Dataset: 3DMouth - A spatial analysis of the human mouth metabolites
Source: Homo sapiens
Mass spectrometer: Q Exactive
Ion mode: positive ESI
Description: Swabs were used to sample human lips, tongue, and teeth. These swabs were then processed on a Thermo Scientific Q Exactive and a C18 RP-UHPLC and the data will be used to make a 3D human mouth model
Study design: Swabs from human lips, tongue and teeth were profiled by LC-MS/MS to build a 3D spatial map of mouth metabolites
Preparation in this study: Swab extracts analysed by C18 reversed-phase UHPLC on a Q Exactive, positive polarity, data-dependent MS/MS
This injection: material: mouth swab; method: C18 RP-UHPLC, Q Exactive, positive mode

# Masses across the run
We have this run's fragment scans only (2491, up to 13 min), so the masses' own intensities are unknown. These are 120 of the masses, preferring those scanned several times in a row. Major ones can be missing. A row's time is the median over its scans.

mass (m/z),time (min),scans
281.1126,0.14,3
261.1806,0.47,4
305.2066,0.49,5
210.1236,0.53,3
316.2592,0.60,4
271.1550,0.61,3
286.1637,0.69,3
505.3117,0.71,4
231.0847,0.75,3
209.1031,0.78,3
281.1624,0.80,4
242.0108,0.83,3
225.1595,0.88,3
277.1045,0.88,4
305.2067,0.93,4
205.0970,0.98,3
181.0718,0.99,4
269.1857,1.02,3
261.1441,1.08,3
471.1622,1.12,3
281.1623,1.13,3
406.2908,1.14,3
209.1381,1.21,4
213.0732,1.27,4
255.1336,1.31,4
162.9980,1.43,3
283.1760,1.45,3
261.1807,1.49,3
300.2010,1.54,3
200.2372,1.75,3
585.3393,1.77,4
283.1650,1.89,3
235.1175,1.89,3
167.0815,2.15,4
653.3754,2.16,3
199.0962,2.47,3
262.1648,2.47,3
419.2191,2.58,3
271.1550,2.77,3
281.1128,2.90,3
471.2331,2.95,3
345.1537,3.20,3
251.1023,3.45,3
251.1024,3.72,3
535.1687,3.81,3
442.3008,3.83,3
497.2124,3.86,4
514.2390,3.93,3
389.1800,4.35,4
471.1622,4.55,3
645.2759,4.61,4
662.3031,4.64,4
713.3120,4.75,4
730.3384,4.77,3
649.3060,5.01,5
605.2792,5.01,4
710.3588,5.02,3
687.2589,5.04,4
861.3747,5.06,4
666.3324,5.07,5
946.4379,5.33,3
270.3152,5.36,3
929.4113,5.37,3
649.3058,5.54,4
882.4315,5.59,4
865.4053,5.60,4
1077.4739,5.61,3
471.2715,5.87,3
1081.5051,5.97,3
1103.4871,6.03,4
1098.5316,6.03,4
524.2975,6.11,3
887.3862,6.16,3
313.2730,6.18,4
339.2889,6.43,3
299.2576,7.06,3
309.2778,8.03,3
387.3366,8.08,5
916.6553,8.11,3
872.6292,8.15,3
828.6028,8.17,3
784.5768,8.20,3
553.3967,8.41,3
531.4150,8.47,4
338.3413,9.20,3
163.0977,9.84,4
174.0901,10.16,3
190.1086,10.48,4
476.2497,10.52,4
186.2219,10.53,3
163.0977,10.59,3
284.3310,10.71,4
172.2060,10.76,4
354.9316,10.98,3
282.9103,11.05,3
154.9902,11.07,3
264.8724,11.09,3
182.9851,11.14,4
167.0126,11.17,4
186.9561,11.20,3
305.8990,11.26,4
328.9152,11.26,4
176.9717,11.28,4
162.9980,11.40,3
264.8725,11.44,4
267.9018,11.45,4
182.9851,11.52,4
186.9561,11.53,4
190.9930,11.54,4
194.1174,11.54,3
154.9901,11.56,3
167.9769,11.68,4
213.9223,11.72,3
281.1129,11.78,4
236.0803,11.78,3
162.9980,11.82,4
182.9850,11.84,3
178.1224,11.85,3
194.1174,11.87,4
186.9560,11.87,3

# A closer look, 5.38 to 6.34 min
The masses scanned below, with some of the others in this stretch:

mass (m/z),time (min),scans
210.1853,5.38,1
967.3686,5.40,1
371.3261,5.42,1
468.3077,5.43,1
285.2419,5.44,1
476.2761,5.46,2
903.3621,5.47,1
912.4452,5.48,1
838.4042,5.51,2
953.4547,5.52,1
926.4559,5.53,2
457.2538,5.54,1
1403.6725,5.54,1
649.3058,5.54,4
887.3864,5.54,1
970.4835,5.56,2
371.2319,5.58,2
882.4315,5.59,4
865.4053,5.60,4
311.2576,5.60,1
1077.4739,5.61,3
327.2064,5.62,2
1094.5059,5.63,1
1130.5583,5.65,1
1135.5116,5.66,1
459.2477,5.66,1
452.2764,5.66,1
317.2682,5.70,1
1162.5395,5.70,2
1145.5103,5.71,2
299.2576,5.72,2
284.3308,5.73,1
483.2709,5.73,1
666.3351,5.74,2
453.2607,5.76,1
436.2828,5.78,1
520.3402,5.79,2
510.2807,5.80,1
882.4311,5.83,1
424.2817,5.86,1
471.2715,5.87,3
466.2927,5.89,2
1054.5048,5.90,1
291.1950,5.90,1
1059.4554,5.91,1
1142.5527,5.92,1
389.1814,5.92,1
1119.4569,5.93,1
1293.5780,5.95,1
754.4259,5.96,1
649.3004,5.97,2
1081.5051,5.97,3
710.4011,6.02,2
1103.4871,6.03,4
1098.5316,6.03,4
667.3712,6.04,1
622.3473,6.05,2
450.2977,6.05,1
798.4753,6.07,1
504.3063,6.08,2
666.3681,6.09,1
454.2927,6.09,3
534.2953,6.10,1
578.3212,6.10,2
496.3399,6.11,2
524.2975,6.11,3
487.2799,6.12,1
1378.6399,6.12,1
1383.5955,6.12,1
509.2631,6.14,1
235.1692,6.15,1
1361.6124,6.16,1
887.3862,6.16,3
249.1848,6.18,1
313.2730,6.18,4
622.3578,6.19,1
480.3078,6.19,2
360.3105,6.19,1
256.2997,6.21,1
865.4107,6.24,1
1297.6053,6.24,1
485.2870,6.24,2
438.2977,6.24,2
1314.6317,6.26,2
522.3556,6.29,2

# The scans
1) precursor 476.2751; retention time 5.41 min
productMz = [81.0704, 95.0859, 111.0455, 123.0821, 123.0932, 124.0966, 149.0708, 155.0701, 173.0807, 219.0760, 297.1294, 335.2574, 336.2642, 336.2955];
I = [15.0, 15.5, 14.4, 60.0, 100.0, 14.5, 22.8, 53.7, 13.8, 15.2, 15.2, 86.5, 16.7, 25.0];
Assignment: Lipid: LPE 18:3 (C23H42NO7P, [M+H]+).
Peak assignments:
81.0704 = C6H9+
95.0859 = C7H11+
173.0807 = C8H13O4+
335.2574 = C21H35O3+

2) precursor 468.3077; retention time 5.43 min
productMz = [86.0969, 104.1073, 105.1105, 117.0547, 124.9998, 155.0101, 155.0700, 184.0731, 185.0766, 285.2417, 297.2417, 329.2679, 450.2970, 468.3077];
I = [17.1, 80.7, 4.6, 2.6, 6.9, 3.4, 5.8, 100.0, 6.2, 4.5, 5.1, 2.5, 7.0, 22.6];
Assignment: lysophosphatidylcholine; LPC 14:0; C22H46NO7P; [M+H]+. Branching and the place of the chain on the backbone are not determined.
Peak assignments:
86.0969 = C5H12N+
104.1073 = C5H14NO+
124.9998 = C2H6O4P+
184.0731 = C5H15NO4P+
285.2417 = C17H33O3+
297.2417 = C18H33O3+
450.2970 = C22H45NO6P+ (loss of H2O)
468.3077 = C22H47NO7P+ (precursor)

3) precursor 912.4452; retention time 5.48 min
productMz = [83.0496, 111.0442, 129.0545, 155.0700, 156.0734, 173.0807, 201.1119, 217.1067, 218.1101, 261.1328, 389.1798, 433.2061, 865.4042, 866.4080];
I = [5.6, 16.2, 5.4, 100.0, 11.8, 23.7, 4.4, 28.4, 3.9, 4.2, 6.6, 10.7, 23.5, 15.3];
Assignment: Losses from the precursor: C2H6O to 866.4080. By mass alone: 83.0496 C5H7O+. No formula scored well. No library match.

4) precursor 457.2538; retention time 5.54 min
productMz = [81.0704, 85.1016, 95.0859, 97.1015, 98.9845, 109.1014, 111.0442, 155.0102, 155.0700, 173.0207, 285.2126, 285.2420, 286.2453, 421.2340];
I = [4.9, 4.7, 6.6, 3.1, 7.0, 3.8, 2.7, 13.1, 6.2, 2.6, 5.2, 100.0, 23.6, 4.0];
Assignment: Tentatively the lipid LPG 14:0 (C20H41O9P, [M+H]+).
Peak assignments:
81.0704 = C6H9+
85.1016 = C6H13+
95.0859 = C7H11+
98.9845 = H4O4P+
155.0102 = C3H8O5P+
285.2420 = C17H33O3+
421.2340 = C20H38O7P+ (loss of 2 H2O)

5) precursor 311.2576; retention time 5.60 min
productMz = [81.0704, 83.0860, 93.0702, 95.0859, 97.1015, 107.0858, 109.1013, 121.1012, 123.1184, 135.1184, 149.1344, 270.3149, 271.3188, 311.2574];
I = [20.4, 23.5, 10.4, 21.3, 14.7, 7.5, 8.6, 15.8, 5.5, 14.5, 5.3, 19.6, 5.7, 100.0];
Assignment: The ion is C19H35O3+. Class: Glycerolipids. Possibly formed in the source.
Peak assignments:
81.0704 = C6H9+
83.0860 = C6H11+
93.0702 = C7H9+
95.0859 = C7H11+
97.1015 = C7H13+
107.0858 = C8H11+
109.1013 = C8H13+
121.1012 = C9H13+
311.2574 = C19H35O3+ (precursor)

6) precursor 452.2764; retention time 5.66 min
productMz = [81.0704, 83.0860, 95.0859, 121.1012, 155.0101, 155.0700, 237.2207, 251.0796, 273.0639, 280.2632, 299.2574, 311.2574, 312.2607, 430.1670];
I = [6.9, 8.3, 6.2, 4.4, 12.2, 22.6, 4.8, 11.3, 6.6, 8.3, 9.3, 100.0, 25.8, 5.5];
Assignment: LPE 16:1, C21H42NO7P, [M+H]+; lysophosphatidylethanolamine by its class-specific fragments. Double-bond position and branching are not determined.
Peak assignments:
81.0704 = C6H9+
83.0860 = C6H11+
95.0859 = C7H11+
121.1012 = C9H13+
155.0101 = C3H8O5P+
237.2207 = C16H29O+
280.2632 = C18H34NO+
299.2574 = C18H35O3+
311.2574 = C19H35O3+

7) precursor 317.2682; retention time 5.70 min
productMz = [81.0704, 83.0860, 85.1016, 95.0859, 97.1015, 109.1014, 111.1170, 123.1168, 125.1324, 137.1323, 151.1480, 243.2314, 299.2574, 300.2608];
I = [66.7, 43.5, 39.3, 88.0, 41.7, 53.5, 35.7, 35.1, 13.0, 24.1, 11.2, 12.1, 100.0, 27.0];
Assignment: Lipid MG 15:0 (C18H36O4, [M+H]+); chains and positions are not fixed.
Peak assignments:
81.0704 = C6H9+
83.0860 = C6H11+
85.1016 = C6H13+
95.0859 = C7H11+
97.1015 = C7H13+
109.1014 = C8H13+
111.1170 = C8H15+
123.1168 = C9H15+
125.1324 = C9H17+
137.1323 = C10H17+
151.1480 = C11H19+
243.2314 = C15H31O2+ (loss of C3H6O2)
299.2574 = C18H35O3+ (loss of H2O)

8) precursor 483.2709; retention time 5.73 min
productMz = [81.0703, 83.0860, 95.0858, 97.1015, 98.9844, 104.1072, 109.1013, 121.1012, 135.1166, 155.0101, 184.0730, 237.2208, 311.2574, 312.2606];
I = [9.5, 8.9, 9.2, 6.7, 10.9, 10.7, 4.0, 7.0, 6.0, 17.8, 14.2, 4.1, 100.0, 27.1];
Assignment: Likely formula C22H43O9P ([M+H]+, ion C22H44O9P+). Class: Glycerophospholipids.
Peak assignments:
81.0703 = C6H9+
83.0860 = C6H11+
95.0858 = C7H11+
97.1015 = C7H13+
98.9844 = H4O4P+
109.1013 = C8H13+
121.1012 = C9H13+
135.1166 = C10H15+
155.0101 = C3H8O5P+
237.2208 = C16H29O+
311.2574 = C19H35O3+

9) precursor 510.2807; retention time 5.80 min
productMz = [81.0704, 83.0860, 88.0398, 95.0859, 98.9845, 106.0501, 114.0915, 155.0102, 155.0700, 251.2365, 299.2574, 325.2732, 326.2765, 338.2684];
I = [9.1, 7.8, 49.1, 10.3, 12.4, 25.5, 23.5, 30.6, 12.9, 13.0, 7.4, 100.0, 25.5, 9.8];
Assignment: Likely the lipid LPS 17:1 (C23H44NO9P, [M+H]+).
Peak assignments:
81.0704 = C6H9+
83.0860 = C6H11+
88.0398 = C3H6NO2+
95.0859 = C7H11+
98.9845 = H4O4P+
106.0501 = C3H8NO3+
114.0915 = C6H12NO+
155.0102 = C3H8O5P+
251.2365 = C17H31O+
299.2574 = C18H35O3+
325.2732 = C20H37O3+
338.2684 = C20H36NO3+

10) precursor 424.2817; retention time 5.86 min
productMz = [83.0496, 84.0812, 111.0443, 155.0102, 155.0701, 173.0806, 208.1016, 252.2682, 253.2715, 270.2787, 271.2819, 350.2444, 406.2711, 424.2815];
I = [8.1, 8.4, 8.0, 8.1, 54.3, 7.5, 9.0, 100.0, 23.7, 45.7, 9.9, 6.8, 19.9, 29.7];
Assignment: Tentatively the lipid LPE O-15:1 (C20H42NO6P, [M+H]+).
Peak assignments:
83.0496 = C5H7O+
84.0812 = C5H10N+
111.0443 = C6H7O2+
155.0102 = C3H8O5P+
252.2682 = C17H34N+
270.2787 = C17H36NO+
350.2444 = C17H37NO4P+ (loss of C3H6O2)
406.2711 = C20H41NO5P+ (loss of H2O)
424.2815 = C20H43NO6P+ (precursor)

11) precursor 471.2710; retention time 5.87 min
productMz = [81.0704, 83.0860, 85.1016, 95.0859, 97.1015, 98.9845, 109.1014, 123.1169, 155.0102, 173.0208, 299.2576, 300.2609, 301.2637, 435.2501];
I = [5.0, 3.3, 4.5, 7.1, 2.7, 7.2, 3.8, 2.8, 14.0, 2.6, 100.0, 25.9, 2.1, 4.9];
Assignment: Lipid LPG 15:0 (C21H43O9P, [M+H]+); chains and positions are not fixed.
Peak assignments:
81.0704 = C6H9+
85.1016 = C6H13+
95.0859 = C7H11+
98.9845 = H4O4P+
155.0102 = C3H8O5P+
299.2576 = C18H35O3+
435.2501 = C21H40O7P+ (loss of 2 H2O)

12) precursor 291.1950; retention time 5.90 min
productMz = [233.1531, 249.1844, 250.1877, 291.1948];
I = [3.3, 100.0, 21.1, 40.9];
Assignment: The ion is C18H27O3+.
Peak assignments:
249.1844 = C16H25O2+ (loss of C2H2O)
291.1948 = C18H27O3+ (precursor)

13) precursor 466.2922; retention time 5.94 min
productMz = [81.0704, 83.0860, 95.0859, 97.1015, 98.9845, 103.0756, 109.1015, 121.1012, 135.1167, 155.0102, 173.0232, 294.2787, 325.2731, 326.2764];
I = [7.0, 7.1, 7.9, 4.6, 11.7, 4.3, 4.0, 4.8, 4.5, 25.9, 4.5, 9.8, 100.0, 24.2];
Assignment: Lipid: LPE 17:1 (C22H44NO7P, [M+H]+).
Peak assignments:
81.0704 = C6H9+
83.0860 = C6H11+
95.0859 = C7H11+
97.1015 = C7H13+
98.9845 = H4O4P+
103.0756 = C5H11O2+
121.1012 = C9H13+
135.1167 = C10H15+
155.0102 = C3H8O5P+
294.2787 = C19H36NO+
325.2731 = C20H37O3+

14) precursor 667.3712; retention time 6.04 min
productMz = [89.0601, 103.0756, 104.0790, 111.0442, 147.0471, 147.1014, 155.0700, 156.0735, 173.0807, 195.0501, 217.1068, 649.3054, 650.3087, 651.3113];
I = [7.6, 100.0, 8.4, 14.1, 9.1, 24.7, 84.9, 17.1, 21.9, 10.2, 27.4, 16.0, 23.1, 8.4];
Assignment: By mass alone: 103.0756 C5H11O2+, 89.0601 C4H9O2+. No formula scored well. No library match.

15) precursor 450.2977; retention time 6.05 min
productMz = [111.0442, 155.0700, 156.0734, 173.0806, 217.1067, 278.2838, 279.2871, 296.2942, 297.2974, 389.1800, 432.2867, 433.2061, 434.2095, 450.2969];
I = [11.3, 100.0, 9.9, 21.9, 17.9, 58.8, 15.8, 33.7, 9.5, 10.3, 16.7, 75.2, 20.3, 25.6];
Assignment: Likely the lipid LPE O-17:2 (C22H44NO6P, [M+H]+).
Peak assignments:
111.0442 = C6H7O2+
278.2838 = C19H36N+
296.2942 = C19H38NO+
432.2867 = C22H43NO5P+ (loss of H2O)
450.2969 = C22H45NO6P+ (precursor)

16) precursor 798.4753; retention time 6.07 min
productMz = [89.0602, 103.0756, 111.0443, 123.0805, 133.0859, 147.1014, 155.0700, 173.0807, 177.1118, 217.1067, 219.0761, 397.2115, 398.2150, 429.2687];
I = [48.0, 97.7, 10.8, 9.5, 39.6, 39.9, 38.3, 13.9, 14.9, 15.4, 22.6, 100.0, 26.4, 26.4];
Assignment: By mass alone: 103.0756 C5H11O2+, 89.0602 C4H9O2+. Possible markers: 89.0602 (polyethylene glycol unit). No formula scored well. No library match.

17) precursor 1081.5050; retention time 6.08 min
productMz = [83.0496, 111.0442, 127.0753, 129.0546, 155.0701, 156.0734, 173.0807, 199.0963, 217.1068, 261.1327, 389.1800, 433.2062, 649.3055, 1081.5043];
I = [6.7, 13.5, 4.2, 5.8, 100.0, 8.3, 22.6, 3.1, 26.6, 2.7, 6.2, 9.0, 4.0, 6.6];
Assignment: Best ion formula, uncertain: C50H81O25+.
Peak assignments:
83.0496 = C5H7O+
111.0442 = C6H7O2+
127.0753 = C7H11O2+
129.0546 = C6H9O3+
173.0807 = C8H13O4+
217.1068 = C10H17O5+
389.1800 = C18H29O9+
433.2062 = C20H33O10+
649.3055 = C30H49O15+
1081.5043 = C50H81O25+ (precursor)

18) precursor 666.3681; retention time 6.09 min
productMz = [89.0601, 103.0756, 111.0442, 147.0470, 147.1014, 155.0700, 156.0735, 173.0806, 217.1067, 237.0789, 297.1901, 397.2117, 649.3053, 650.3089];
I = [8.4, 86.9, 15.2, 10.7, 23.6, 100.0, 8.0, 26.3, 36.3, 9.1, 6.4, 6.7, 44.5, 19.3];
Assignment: By mass alone: 103.0756 C5H11O2+, 89.0601 C4H9O2+. No formula scored well. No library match.

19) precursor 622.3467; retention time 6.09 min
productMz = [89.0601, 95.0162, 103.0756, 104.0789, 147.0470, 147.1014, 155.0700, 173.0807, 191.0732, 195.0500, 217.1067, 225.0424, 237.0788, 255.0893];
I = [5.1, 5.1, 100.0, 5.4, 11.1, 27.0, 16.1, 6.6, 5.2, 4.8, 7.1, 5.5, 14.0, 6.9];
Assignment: By mass alone: 103.0756 C5H11O2+, 89.0601 C4H9O2+. No formula scored well. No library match.

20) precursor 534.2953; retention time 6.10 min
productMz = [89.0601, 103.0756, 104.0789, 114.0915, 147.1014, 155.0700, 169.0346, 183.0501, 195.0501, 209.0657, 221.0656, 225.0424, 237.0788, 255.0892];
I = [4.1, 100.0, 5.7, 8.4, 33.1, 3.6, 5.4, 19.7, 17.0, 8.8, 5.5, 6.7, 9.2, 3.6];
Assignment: Best ion formula, uncertain: C22H48NO11S+. This scan alone may not settle the call.
Peak assignments:
89.0601 = C4H9O2+
103.0756 = C5H11O2+
147.1014 = C7H15O3+
169.0346 = C4H9O7+
183.0501 = C5H11O7+
195.0501 = C6H11O7+
209.0657 = C7H13O7+
221.0656 = C8H13O7+

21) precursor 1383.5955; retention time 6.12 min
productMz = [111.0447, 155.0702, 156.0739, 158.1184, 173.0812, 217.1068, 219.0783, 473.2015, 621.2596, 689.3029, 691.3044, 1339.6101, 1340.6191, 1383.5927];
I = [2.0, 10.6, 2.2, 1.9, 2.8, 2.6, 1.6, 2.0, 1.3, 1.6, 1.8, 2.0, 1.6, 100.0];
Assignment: Losses from the precursor: CO2 to 1339.6101. By mass alone: 158.1184 C8H16NO2+, 111.0447 C6H7O2+. No formula scored well. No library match.

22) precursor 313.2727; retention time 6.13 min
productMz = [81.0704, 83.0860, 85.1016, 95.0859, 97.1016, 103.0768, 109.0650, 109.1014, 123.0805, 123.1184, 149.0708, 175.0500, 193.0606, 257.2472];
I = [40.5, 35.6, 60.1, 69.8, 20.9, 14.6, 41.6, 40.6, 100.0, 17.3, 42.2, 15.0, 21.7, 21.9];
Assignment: Ranked ion formulas (unconfirmed): C19H37O3+ 0.57. Under C19H37O3+: fragments: 257.2472 C16H33O2+, 123.0805 C8H11O+, 109.1014 C8H13+, 109.0650 C7H9O+, 97.1016 C7H13+, 95.0859 C7H11+, 85.1016 C6H13+, 83.0860 C6H11+, 81.0704 C6H9+. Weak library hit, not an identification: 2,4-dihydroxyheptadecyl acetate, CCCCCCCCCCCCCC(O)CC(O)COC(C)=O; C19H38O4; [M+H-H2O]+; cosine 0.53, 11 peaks.

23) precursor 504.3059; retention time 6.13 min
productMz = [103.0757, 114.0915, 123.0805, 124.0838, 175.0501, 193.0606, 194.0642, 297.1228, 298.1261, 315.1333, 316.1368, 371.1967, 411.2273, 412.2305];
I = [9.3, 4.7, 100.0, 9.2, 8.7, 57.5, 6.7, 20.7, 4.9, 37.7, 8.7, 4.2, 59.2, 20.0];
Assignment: Likely formula C27H38N2O6 ([M+NH4]+, ion C27H42N3O6+).
Peak assignments:
103.0757 = C5H11O2+
114.0915 = C6H12NO+
123.0805 = C8H11O+
175.0501 = C9H7N2O2+
193.0606 = C9H9N2O3+
297.1228 = C14H19NO6+•
315.1333 = C17H19N2O4+
371.1967 = C21H27N2O4+
411.2273 = C24H31N2O4+

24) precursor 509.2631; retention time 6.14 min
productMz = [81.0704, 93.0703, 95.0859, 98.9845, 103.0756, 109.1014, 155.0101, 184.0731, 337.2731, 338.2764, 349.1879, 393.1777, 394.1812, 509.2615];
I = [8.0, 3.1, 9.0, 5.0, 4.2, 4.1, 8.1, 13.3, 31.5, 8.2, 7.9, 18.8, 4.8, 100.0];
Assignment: Comes out with scan 23, and together they fit one molecule, C27H38N2O6, as [M+NH4]+ there and [M+Na]+ here. From this scan alone: By mass alone: 109.1014 C8H13+, 103.0756 C5H11O2+, 95.0859 C7H11+, 93.0703 C7H9+, 81.0704 C6H9+. No formula scored well. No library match.

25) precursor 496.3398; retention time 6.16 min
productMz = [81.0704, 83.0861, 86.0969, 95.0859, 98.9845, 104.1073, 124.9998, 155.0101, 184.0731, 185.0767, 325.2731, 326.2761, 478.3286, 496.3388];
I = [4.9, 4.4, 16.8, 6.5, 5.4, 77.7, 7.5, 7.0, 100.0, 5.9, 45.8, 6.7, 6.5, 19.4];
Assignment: Level 3: LPC 16:0 | C24H50NO7P | [M+H]+.
Peak assignments:
81.0704 = C6H9+
83.0861 = C6H11+
86.0969 = C5H12N+
95.0859 = C7H11+
98.9845 = H4O4P+
104.1073 = C5H14NO+
124.9998 = C2H6O4P+
155.0101 = C3H8O5P+
184.0731 = C5H15NO4P+
325.2731 = C20H37O3+
478.3286 = C24H49NO6P+ (loss of H2O)
496.3388 = C24H51NO7P+ (precursor)

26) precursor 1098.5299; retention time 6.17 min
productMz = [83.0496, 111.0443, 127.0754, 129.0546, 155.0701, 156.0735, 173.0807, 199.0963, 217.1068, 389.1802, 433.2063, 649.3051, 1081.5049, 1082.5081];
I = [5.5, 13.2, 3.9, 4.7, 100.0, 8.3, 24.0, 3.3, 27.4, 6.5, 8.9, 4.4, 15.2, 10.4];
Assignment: Likely formula C50H80O25 ([M+NH4]+, ion C50H84NO25+).
Peak assignments:
83.0496 = C5H7O+
111.0443 = C6H7O2+
129.0546 = C6H9O3+
173.0807 = C8H13O4+
217.1068 = C10H17O5+
389.1802 = C18H29O9+
433.2063 = C20H33O10+
649.3051 = C30H49O15+
1081.5049 = C50H81O25+ (loss of NH3)
1082.5081 = C49H80NO25+ (loss of CH4)

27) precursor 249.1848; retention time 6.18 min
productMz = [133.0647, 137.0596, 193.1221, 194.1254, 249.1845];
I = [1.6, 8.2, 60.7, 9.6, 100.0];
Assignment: Likely 3',5'-Bis(tert-butyl)-4'-hydroxyacetophenone, CC(=O)c1cc(C(C)(C)C)c(O)c(C(C)(C)C)c1 (C16H24O2, [M+H]+).
Ranked candidates for C16H24O2 [M+H]+:
3',5'-Bis(tert-butyl)-4'-hydroxyacetophenone, CC(=O)c1cc(C(C)(C)C)c(O)c(C(C)(C)C)c1: 0.86
1-(3,5-dibutyl-4-hydroxyphenyl)ethanone, CCCCc1cc(C(C)=O)cc(CCCC)c1O: 0.04
not listed: 0.10
Peak assignments:
137.0596 = C8H9O2+
193.1221 = C12H17O2+ (piece *c1cc(C(C)=O)cc(C(C)(C)C)c1O)
249.1845 = C16H25O2+ (precursor)

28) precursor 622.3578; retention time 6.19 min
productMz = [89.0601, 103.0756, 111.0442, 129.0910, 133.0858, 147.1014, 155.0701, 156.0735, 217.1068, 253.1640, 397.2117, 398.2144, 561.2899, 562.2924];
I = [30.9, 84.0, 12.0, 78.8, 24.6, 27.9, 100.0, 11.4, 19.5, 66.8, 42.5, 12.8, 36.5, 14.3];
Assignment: By mass alone: 103.0756 C5H11O2+, 89.0601 C4H9O2+. Possible markers: 89.0601 (polyethylene glycol unit). No formula scored well. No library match.

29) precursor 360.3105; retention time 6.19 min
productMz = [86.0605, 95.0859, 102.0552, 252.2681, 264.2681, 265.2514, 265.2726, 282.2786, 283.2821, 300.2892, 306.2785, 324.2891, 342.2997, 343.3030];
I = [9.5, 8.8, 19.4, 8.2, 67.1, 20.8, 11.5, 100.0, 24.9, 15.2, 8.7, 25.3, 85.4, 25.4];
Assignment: Tentative: Cer 20:0;O3 (C20H41NO4, [M+H]+).
Peak assignments:
86.0605 = C4H8NO+
95.0859 = C7H11+
102.0552 = C4H8NO2+
252.2681 = C17H34N+
264.2681 = C18H34N+
282.2786 = C18H36NO+ (loss of C2H6O3)
300.2892 = C18H38NO2+ (loss of C2H4O2)
306.2785 = C20H36NO+ (loss of 3 H2O)
324.2891 = C20H38NO2+ (loss of 2 H2O)
342.2997 = C20H40NO3+ (loss of H2O)

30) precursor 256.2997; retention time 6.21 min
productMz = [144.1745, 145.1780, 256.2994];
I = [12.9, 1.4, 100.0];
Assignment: The ion is C17H38N+. Class: Organonitrogen compounds.
Peak assignments:
144.1745 = C9H22N+
256.2994 = C17H38N+ (precursor)

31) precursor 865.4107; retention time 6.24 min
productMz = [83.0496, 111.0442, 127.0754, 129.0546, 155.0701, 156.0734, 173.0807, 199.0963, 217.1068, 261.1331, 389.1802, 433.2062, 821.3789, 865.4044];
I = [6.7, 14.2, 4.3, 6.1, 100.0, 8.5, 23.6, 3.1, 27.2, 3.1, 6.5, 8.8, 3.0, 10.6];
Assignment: Likely formula C40H64O20 ([M+H]+, ion C40H65O20+).
Ranked candidates for C40H64O20 [M+H]+:
O=C1CCCCC(=O)OCCOCCOC(=O)CCCCC(=O)OCCOCCOC(=O)CCCCC(=O)OCCOCCOC(=O)CCCCC(=O)OCCOCCO1 (in silico): 0.20
not listed: 0.80
Peak assignments:
83.0496 = C5H7O+
111.0442 = C6H7O2+
127.0754 = C7H11O2+
129.0546 = C6H9O3+
173.0807 = C8H13O4+
217.1068 = C10H17O5+
389.1802 = C18H29O9+
433.2062 = C20H33O10+
865.4044 = C40H65O20+ (precursor)

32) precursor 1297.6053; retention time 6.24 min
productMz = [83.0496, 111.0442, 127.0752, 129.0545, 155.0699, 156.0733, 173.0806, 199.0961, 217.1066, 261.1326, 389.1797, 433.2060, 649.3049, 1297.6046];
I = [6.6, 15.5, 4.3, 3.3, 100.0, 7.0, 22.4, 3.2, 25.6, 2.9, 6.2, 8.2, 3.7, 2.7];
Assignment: Best ion formula, uncertain: C60H97O30+.
Peak assignments:
83.0496 = C5H7O+
111.0442 = C6H7O2+
127.0752 = C7H11O2+
173.0806 = C8H13O4+
217.1066 = C10H17O5+
389.1797 = C18H29O9+
433.2060 = C20H33O10+
1297.6046 = C60H97O30+ (precursor)

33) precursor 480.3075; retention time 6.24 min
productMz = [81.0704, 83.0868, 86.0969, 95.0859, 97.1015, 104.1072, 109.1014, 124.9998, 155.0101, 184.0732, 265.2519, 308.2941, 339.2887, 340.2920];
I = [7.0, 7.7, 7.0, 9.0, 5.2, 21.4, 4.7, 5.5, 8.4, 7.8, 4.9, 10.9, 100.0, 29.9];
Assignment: The ion is C23H47NO7P+. Class: Glycerophospholipids.
Peak assignments:
81.0704 = C6H9+
86.0969 = C5H12N+
95.0859 = C7H11+
97.1015 = C7H13+
104.1072 = C5H14NO+
109.1014 = C8H13+
124.9998 = C2H6O4P+
155.0101 = C3H8O5P+
184.0732 = C5H15NO4P+
265.2519 = C18H33O+
308.2941 = C20H38NO+
339.2887 = C21H39O3+

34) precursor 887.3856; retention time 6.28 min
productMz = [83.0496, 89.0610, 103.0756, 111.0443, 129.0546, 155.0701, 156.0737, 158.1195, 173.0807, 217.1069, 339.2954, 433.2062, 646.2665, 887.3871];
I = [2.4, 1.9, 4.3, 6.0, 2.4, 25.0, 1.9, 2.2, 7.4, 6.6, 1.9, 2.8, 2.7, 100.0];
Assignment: Likely formula C40H64O20 ([M+Na]+, ion C40H64NaO20+). This ion alone may not settle the call.
Peak assignments:
83.0496 = C5H7O+
103.0756 = C5H11O2+
111.0443 = C6H7O2+
129.0546 = C6H9O3+
173.0807 = C8H13O4+
217.1069 = C10H17O5+
887.3871 = C40H64NaO20+ (precursor)

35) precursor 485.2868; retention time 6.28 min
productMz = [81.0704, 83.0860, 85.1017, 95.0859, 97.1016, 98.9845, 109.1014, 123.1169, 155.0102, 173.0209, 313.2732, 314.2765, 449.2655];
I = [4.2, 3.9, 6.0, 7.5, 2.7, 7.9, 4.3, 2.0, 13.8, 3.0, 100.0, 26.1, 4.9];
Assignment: Lipid LPG 16:0 (C22H45O9P, [M+H]+), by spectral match.
Peak assignments:
109.1014 = C8H13+
155.0102 = C3H8O5P+
173.0209 = C3H10O6P+
313.2732 = C19H37O3+
449.2655 = C22H42O7P+ (loss of 2 H2O)

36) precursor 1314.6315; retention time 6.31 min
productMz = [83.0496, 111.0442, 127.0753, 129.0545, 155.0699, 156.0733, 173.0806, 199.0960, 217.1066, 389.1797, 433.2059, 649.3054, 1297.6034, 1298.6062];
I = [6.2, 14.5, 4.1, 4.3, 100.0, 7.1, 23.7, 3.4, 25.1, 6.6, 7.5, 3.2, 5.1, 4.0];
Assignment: Likely formula C30H48O15 ([2M+NH4]+, ion C60H100NO30+). Class: Carboxylic acids and derivatives. This ion alone may not settle the call.
Peak assignments:
83.0496 = C5H7O+
111.0442 = C6H7O2+
127.0753 = C7H11O2+
129.0545 = C6H9O3+
173.0806 = C8H13O4+
217.1066 = C10H17O5+
389.1797 = C18H29O9+
433.2059 = C20H33O10+
1297.6034 = C60H97O30+ (loss of NH3)
1298.6062 = C59H96NO30+ (loss of CH4)

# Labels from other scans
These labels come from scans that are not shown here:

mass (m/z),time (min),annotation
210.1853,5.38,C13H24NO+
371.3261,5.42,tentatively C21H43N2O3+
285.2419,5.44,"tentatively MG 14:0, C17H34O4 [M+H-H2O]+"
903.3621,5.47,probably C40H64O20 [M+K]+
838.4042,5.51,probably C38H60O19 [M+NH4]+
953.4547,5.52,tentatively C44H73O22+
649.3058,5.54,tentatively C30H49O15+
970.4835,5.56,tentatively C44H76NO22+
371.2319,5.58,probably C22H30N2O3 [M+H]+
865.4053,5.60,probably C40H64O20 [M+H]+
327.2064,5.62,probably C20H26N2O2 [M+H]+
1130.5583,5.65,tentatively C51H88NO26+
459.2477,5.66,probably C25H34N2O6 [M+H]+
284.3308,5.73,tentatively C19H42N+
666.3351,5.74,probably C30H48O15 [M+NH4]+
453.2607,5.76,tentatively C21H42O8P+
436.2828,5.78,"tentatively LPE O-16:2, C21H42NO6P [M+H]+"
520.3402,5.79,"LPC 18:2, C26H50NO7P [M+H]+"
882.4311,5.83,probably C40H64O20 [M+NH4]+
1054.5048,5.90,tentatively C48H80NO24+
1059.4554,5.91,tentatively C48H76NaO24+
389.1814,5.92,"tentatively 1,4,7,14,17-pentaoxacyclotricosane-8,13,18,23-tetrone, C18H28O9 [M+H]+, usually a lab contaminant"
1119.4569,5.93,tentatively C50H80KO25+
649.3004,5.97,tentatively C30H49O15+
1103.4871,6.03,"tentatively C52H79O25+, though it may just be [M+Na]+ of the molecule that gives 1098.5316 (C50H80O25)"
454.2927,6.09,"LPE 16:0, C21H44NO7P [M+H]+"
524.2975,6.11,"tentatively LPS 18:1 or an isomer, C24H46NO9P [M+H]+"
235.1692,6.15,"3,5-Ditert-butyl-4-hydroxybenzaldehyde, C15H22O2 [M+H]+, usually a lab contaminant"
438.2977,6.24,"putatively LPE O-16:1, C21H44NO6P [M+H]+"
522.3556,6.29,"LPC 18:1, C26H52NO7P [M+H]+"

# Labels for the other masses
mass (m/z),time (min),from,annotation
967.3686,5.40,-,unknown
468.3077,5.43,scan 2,"LPC 14:0, C22H46NO7P [M+H]+"
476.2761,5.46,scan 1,"LPE 18:3, C23H42NO7P [M+H]+"
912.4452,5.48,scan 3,unknown
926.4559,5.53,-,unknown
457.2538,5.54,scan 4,"tentatively LPG 14:0, C20H41O9P [M+H]+"
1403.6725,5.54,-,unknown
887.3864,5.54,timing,probably [M+Na]+ of the molecule that gives 865.4053 (C40H64O20)
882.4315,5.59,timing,probably [M+NH4]+ of the molecule that gives 865.4053 (C40H64O20)
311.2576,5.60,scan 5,C19H35O3+
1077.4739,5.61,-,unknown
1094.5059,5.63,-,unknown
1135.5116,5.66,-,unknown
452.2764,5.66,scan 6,"LPE 16:1, C21H42NO7P [M+H]+"
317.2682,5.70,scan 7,"MG 15:0, C18H36O4 [M+H]+"
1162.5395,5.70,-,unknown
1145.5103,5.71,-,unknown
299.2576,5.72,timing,probably [M+H-H2O]+ of the molecule that gives 317.2682 (MG 15:0)
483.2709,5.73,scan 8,probably C22H43O9P [M+H]+
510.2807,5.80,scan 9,"likely LPS 17:1, C23H44NO9P [M+H]+"
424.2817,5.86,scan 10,"tentatively LPE O-15:1, C20H42NO6P [M+H]+"
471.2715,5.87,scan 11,"LPG 15:0, C21H43O9P [M+H]+"
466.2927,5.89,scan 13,"LPE 17:1, C22H44NO7P [M+H]+"
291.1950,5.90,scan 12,C18H27O3+
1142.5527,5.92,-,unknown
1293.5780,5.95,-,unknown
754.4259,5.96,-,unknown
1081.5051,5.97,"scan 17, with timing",probably [M+H]+ of the molecule that gives 1098.5316 (C50H80O25)
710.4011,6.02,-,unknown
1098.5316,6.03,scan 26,probably C50H80O25 [M+NH4]+
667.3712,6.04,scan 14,unknown
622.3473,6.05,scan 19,unknown
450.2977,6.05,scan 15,"likely LPE O-17:2, C22H44NO6P [M+H]+"
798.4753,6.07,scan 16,unknown
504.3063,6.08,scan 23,probably C27H38N2O6 [M+NH4]+
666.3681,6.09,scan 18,unknown
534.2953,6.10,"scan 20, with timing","tentatively C22H48NO11S+, though it may just be [M+K]+ of the molecule that gives 496.3399 (LPC 16:0)"
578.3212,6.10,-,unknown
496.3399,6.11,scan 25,"LPC 16:0, C24H50NO7P [M+H]+"
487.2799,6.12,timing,probably [M+H]+ of the molecule that gives 504.3063 (C27H38N2O6)
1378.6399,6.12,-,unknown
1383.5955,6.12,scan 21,unknown
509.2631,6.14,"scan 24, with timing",probably [M+Na]+ of the molecule that gives 504.3063 (C27H38N2O6)
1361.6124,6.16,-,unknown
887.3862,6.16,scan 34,probably C40H64O20 [M+Na]+
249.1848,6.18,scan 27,"likely 3',5'-Bis(tert-butyl)-4'-hydroxyacetophenone, C16H24O2 [M+H]+, usually a lab contaminant"
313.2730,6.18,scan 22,unknown
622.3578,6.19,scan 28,unknown
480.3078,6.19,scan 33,C23H47NO7P+
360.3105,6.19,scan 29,"tentatively Cer 20:0;O3 or an isomer, C20H41NO4 [M+H]+"
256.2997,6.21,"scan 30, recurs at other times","C17H38N+ (perhaps background, or a peak's tail)"
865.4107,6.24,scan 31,probably C40H64O20 [M+H]+
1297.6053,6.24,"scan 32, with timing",probably [2M+H]+ of the molecule that gives 1314.6317 (C30H48O15)
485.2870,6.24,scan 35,"putatively LPG 16:0, C22H45O9P [M+H]+"
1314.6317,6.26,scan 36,probably C30H48O15 [2M+NH4]+

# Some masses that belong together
- At 5.60 min, 3 masses probably come from one molecule, C40H64O20: 865.4053 [M+H]+, 887.3864 [M+Na]+ and 882.4315 [M+NH4]+.
- At 5.70 min, 2 masses probably come from one molecule, MG 15:0 (C18H36O4): 317.2682 [M+H]+ and 299.2576 [M+H-H2O]+.
- At 6.03 min, 2 masses probably come from one molecule, C50H80O25: 1098.5316 [M+NH4]+ and 1081.5051 [M+H]+.
- At 6.08 min, 3 masses probably come from one molecule, C27H38N2O6: 504.3063 [M+NH4]+, 487.2799 [M+H]+ and 509.2631 [M+Na]+.
- At 6.26 min, 2 masses probably come from one molecule, C30H48O15: 1314.6317 [2M+NH4]+ and 1297.6053 [2M+H]+.